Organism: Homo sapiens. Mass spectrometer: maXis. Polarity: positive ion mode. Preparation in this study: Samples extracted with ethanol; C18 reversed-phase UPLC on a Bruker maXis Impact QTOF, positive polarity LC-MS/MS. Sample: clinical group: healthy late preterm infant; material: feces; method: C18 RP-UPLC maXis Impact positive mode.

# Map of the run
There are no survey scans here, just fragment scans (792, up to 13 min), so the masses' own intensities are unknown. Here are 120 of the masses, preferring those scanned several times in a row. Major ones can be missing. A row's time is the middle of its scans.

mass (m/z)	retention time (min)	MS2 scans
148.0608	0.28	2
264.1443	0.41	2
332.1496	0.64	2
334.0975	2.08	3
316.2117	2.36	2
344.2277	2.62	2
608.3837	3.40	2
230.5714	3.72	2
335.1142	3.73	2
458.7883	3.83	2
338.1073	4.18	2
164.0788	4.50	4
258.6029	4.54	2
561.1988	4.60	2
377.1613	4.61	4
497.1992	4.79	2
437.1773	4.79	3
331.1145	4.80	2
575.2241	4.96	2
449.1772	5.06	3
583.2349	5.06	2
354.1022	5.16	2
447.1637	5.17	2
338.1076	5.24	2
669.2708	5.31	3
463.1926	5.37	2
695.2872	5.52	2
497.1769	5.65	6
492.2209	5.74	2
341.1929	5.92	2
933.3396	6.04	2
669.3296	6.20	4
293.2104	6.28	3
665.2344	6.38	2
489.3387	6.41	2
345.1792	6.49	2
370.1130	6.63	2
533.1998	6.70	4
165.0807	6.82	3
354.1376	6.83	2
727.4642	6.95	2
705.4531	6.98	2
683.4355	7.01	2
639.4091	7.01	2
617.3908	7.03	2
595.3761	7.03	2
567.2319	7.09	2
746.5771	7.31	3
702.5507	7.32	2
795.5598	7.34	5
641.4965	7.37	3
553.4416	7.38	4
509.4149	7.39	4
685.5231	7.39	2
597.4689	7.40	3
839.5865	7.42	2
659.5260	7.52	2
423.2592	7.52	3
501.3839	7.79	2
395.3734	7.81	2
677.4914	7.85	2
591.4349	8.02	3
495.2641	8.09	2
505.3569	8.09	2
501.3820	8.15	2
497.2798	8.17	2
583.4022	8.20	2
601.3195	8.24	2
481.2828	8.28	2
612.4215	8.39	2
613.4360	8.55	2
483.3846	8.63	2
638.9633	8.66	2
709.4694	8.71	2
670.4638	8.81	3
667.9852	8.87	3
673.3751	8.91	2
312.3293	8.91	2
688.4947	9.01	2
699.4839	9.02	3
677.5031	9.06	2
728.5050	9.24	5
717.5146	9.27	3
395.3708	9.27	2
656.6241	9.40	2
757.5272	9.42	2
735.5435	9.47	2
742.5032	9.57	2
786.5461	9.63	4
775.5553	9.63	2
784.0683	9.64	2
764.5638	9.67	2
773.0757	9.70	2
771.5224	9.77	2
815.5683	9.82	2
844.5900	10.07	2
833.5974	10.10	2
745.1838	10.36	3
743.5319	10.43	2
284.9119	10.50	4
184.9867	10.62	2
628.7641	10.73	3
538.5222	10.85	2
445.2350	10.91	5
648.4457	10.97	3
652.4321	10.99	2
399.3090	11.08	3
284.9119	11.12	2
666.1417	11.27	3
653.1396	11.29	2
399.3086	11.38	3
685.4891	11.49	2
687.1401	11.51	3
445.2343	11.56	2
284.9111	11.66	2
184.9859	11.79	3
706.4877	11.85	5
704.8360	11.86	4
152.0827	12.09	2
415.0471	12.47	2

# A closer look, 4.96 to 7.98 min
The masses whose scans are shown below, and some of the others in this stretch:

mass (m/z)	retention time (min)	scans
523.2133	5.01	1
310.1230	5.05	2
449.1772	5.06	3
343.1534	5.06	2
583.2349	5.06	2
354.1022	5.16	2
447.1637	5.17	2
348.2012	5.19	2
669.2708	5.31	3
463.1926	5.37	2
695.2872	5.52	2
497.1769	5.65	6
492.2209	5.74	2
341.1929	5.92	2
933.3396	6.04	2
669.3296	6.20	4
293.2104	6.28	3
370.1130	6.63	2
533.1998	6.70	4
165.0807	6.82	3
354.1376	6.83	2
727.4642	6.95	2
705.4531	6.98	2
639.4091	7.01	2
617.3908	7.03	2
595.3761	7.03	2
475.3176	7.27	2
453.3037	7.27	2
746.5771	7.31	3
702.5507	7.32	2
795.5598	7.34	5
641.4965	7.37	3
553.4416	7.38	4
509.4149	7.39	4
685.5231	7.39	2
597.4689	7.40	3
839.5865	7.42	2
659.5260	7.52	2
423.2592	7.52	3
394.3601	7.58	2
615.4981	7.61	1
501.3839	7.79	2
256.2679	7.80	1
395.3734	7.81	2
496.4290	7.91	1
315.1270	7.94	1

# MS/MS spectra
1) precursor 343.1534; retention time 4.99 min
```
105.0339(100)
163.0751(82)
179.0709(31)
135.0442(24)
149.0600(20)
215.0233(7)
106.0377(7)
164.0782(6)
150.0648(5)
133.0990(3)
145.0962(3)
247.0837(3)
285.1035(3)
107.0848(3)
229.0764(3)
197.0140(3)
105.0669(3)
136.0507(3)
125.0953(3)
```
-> Ion C20H23O5+, likely [M+H]+ of C20H22O5; structure open. Estimated probability 0.79.
Assigned peaks: 179.0709 C10H11O3+; 163.0751 C10H11O2+; 149.0600 C9H9O2+; 135.0442 C8H7O2+; 105.0339 C7H5O+

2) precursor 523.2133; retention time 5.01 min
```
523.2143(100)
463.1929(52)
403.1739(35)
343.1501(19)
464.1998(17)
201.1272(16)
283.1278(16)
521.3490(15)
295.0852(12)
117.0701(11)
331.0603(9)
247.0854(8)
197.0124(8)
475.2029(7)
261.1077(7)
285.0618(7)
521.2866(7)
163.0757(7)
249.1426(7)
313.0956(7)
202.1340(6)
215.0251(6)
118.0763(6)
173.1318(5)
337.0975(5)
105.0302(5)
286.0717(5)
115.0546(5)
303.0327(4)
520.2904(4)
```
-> Best ion formula, uncertain: C24H36NaO11+. This scan alone may not settle the call. Estimated probability 0.79.
Assigned peaks: 523.2143 C24H36NaO11+ (precursor); 463.1929 C22H32NaO9+ (loss of C2H4O2); 343.1501 C18H24NaO5+; 331.0603 C11H16NaO10+; 313.0956 C14H17O8+; 283.1278 C16H20NaO3+; 261.1077 C13H18NaO4+; 163.0757 C10H11O2+; 117.0701 C9H9+; 115.0546 C9H7+; 105.0302 C5H6NaO+

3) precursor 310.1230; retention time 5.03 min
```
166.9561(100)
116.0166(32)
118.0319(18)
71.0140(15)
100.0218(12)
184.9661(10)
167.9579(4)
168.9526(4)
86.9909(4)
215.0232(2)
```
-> Best ion formula, uncertain: C12H25NO4PS+. Estimated probability 0.67.
Assigned peaks: 166.9561 C3H4O4PS+; 118.0319 C4H8NOS+; 116.0166 C4H6NOS+; 100.0218 C4H6NS+
Structure candidates for C12H24NO4PS [M+H]+, most likely first: CCCCOP(=O)(OCCCC)SC=CC(=O)NC (in silico) 0.13; not listed 0.87

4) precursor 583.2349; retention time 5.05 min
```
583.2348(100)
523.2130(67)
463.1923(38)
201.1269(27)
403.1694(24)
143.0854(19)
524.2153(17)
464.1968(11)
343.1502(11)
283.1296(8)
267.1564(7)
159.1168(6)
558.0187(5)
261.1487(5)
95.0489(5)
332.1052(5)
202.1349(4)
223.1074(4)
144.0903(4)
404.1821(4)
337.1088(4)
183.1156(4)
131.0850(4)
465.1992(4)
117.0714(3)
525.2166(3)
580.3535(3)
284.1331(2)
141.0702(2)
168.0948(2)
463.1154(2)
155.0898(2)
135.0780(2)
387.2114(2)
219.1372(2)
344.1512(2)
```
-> Best ion formula, uncertain: C26H40NaO13+. Estimated probability 0.58.
Assigned peaks: 583.2348 C26H40NaO13+ (precursor); 523.2130 C24H36NaO11+ (loss of C2H4O2); 403.1694 C20H28NaO7+; 343.1502 C18H24NaO5+; 337.1088 C11H22NaO10+; 283.1296 C16H20NaO3+; 223.1074 C14H16NaO+; 159.1168 C12H15+; 143.0854 C11H11+; 117.0714 C9H9+; 95.0489 C6H7O+

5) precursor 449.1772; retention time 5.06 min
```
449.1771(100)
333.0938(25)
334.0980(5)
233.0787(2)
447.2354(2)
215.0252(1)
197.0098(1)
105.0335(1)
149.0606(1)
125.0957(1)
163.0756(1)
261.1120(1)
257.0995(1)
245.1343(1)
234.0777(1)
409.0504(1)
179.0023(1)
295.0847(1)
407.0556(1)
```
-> Best ion formula, uncertain: C21H30NaO9+. This scan alone may not settle the call. Estimated probability 0.86.
Assigned peaks: 449.1771 C21H30NaO9+ (precursor); 333.0938 C15H18NaO7+; 197.0098 C8H5O6+; 163.0756 C10H11O2+; 149.0606 C9H9O2+; 105.0335 C7H5O+

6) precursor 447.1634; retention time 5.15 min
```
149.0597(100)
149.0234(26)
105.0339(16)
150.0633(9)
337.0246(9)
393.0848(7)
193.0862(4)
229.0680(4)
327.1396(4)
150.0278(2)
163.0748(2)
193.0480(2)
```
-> Best ion formula, uncertain: C23H27O9+. Estimated probability 0.90.
Assigned peaks: 193.0862 C11H13O3+; 149.0597 C9H9O2+; 149.0234 C8H5O3+; 105.0339 C7H5O+
Structure candidates for C23H26O9 [M+H]+, most likely first: O=C(OCCOCCOCCOCCOC(=O)c1ccccc1C(=O)O)c1ccccc1 (in silico) 0.13; O=C(OCCOCCOC(=O)c1ccccc1C(=O)OCCOCCO)c1ccccc1 (in silico) 0.06; not listed 0.81

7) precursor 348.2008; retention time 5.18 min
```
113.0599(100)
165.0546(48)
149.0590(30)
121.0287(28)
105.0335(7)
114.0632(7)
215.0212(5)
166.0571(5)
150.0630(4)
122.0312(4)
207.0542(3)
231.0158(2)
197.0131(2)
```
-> [M+NH4]+ of C16H26O7, probably Tetraethylene glycol dimethacrylate, C=C(C)C(=O)OCCOCCOCCOCCOC(=O)C(=C)C. Estimated probability 0.76.
Assigned peaks: 165.0546 C9H9O3+; 149.0590 C9H9O2+; 121.0287 C7H5O2+; 113.0599 C6H9O2+ (*CCOC(=O)C(=C)C); 105.0335 C7H5O+
Structure candidates for C16H26O7 [M+NH4]+, most likely first: Tetraethylene glycol dimethacrylate, C=C(C)C(=O)OCCOCCOCCOCCOC(=O)C(=C)C 0.76; not listed 0.24

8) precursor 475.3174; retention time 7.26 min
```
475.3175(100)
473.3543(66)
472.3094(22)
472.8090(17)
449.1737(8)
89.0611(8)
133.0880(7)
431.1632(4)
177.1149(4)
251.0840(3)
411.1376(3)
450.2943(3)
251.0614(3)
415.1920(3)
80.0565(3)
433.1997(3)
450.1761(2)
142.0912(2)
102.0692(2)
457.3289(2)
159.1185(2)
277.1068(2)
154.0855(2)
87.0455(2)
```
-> Best ion formula, uncertain: C27H43N2O5+. The call may need more than this one scan.

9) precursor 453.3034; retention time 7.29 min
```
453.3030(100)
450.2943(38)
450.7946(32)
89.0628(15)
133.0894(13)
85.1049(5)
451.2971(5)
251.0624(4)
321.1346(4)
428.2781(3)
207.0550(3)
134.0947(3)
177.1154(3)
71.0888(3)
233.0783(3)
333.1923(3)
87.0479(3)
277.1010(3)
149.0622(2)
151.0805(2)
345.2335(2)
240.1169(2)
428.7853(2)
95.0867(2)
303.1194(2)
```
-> Best ion formula, uncertain: C27H42NaO4+. This ion alone may not settle the call.

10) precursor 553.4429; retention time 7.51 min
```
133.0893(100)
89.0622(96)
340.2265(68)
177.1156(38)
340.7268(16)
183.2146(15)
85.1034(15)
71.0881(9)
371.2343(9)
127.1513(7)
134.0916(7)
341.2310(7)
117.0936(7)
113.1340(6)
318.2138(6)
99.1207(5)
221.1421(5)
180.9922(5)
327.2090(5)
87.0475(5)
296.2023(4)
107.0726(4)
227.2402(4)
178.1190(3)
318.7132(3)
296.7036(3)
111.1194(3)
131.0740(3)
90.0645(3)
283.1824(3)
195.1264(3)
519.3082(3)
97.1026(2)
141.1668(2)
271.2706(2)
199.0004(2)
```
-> Best ion formula, uncertain: C28H61N2O8+. This ion alone may not settle the call. Some main peaks are unassigned, so the spectrum may be mixed.

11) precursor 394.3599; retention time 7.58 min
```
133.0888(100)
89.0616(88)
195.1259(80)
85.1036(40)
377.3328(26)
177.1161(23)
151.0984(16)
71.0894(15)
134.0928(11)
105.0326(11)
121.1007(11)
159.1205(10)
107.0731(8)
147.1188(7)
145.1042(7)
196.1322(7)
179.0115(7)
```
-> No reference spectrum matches. No confident formula. Precursor loses NH3 to 377.3328. Low-mass fragments fit 89.0616 C4H9O2+.

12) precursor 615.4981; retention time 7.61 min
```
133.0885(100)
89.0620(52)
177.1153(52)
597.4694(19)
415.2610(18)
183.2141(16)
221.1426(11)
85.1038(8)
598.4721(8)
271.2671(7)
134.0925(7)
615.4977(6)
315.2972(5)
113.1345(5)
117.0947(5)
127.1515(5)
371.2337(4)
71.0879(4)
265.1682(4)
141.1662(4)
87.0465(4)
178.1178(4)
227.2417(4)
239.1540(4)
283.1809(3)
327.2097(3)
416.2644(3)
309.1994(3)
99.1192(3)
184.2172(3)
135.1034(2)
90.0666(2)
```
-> Best ion formula, uncertain: C37H68NaO5+. The call may need more than this one scan. Some main peaks are unassigned, so the spectrum may be mixed.

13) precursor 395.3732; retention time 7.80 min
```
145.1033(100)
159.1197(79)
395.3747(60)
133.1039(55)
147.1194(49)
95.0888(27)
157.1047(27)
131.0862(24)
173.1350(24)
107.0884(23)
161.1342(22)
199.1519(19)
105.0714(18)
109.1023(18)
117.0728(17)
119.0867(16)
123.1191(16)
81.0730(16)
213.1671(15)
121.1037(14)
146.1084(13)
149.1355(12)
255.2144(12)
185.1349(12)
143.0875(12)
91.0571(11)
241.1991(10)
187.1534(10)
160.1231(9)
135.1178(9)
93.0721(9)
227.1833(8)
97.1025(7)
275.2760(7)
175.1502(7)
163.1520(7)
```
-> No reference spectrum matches. No confident formula. Low-mass fragments fit 135.1178 C10H15+, 131.0862 C10H11+, 109.1023 C8H13+, 97.1025 C7H13+.

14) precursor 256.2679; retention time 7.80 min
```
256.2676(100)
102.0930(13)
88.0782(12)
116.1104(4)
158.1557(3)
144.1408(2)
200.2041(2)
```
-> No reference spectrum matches. No confident formula. Precursor loses C4H8 to 200.2041. Low-mass fragments fit 158.1557 C9H20NO+, 102.0930 C5H12NO+.

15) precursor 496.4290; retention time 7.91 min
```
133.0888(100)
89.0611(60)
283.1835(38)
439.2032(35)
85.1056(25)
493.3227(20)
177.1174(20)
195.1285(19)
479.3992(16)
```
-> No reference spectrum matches. No confident formula. Precursor loses NH3 to 479.3992. Low-mass fragments fit 89.0611 C4H9O2+.

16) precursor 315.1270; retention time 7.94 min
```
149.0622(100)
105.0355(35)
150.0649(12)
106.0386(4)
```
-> Best ion formula, uncertain: C18H19O5+. Some main peaks are unassigned, so the spectrum may be mixed.

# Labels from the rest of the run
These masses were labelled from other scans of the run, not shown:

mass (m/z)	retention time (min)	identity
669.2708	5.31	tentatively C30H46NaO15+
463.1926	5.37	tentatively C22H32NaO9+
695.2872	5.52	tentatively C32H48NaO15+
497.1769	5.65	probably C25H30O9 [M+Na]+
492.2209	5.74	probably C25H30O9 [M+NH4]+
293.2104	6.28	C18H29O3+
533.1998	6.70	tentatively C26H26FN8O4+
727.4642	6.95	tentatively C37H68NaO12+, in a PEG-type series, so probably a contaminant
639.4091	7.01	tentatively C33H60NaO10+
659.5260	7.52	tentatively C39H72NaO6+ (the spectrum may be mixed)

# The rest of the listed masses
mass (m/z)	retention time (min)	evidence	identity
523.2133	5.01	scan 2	tentatively C24H36NaO11+
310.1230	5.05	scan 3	tentatively C12H25NO4PS+
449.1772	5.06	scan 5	tentatively C21H30NaO9+
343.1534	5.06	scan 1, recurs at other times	probably C20H22O5 [M+H]+ (perhaps background, or a peak's tail)
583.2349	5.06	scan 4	tentatively C26H40NaO13+
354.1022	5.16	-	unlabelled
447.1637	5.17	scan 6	tentatively C23H27O9+
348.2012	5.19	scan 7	likely Tetraethylene glycol dimethacrylate, C16H26O7 [M+NH4]+, usually a lab contaminant
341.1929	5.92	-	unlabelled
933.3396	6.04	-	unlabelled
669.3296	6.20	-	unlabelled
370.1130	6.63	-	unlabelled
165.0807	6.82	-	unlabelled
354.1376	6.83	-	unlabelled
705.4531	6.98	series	probably an ethoxylated polymer, in a series 44.026 Da apart in neutral mass
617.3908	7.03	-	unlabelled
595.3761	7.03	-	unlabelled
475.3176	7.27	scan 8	tentatively C27H43N2O5+
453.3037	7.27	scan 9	tentatively C27H42NaO4+
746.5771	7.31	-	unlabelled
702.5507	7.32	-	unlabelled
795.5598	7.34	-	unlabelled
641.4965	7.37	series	probably an ethoxylated polymer, in a series 44.026 Da apart in neutral mass
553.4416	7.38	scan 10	tentatively C28H61N2O8+ (the spectrum may be mixed)
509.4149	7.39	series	probably an ethoxylated polymer, in a series 44.026 Da apart in neutral mass
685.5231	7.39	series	probably an ethoxylated polymer, in a series 44.026 Da apart in neutral mass
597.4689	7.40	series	probably an ethoxylated polymer, in a series 44.026 Da apart in neutral mass
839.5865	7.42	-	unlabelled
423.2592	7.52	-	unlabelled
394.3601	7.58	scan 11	unlabelled
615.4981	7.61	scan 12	tentatively C37H68NaO5+ (the spectrum may be mixed)
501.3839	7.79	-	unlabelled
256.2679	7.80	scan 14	unlabelled
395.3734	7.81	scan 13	unlabelled
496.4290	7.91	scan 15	unlabelled
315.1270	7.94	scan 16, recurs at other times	tentatively C18H19O5+ (the spectrum may be mixed) (perhaps background, or a peak's tail)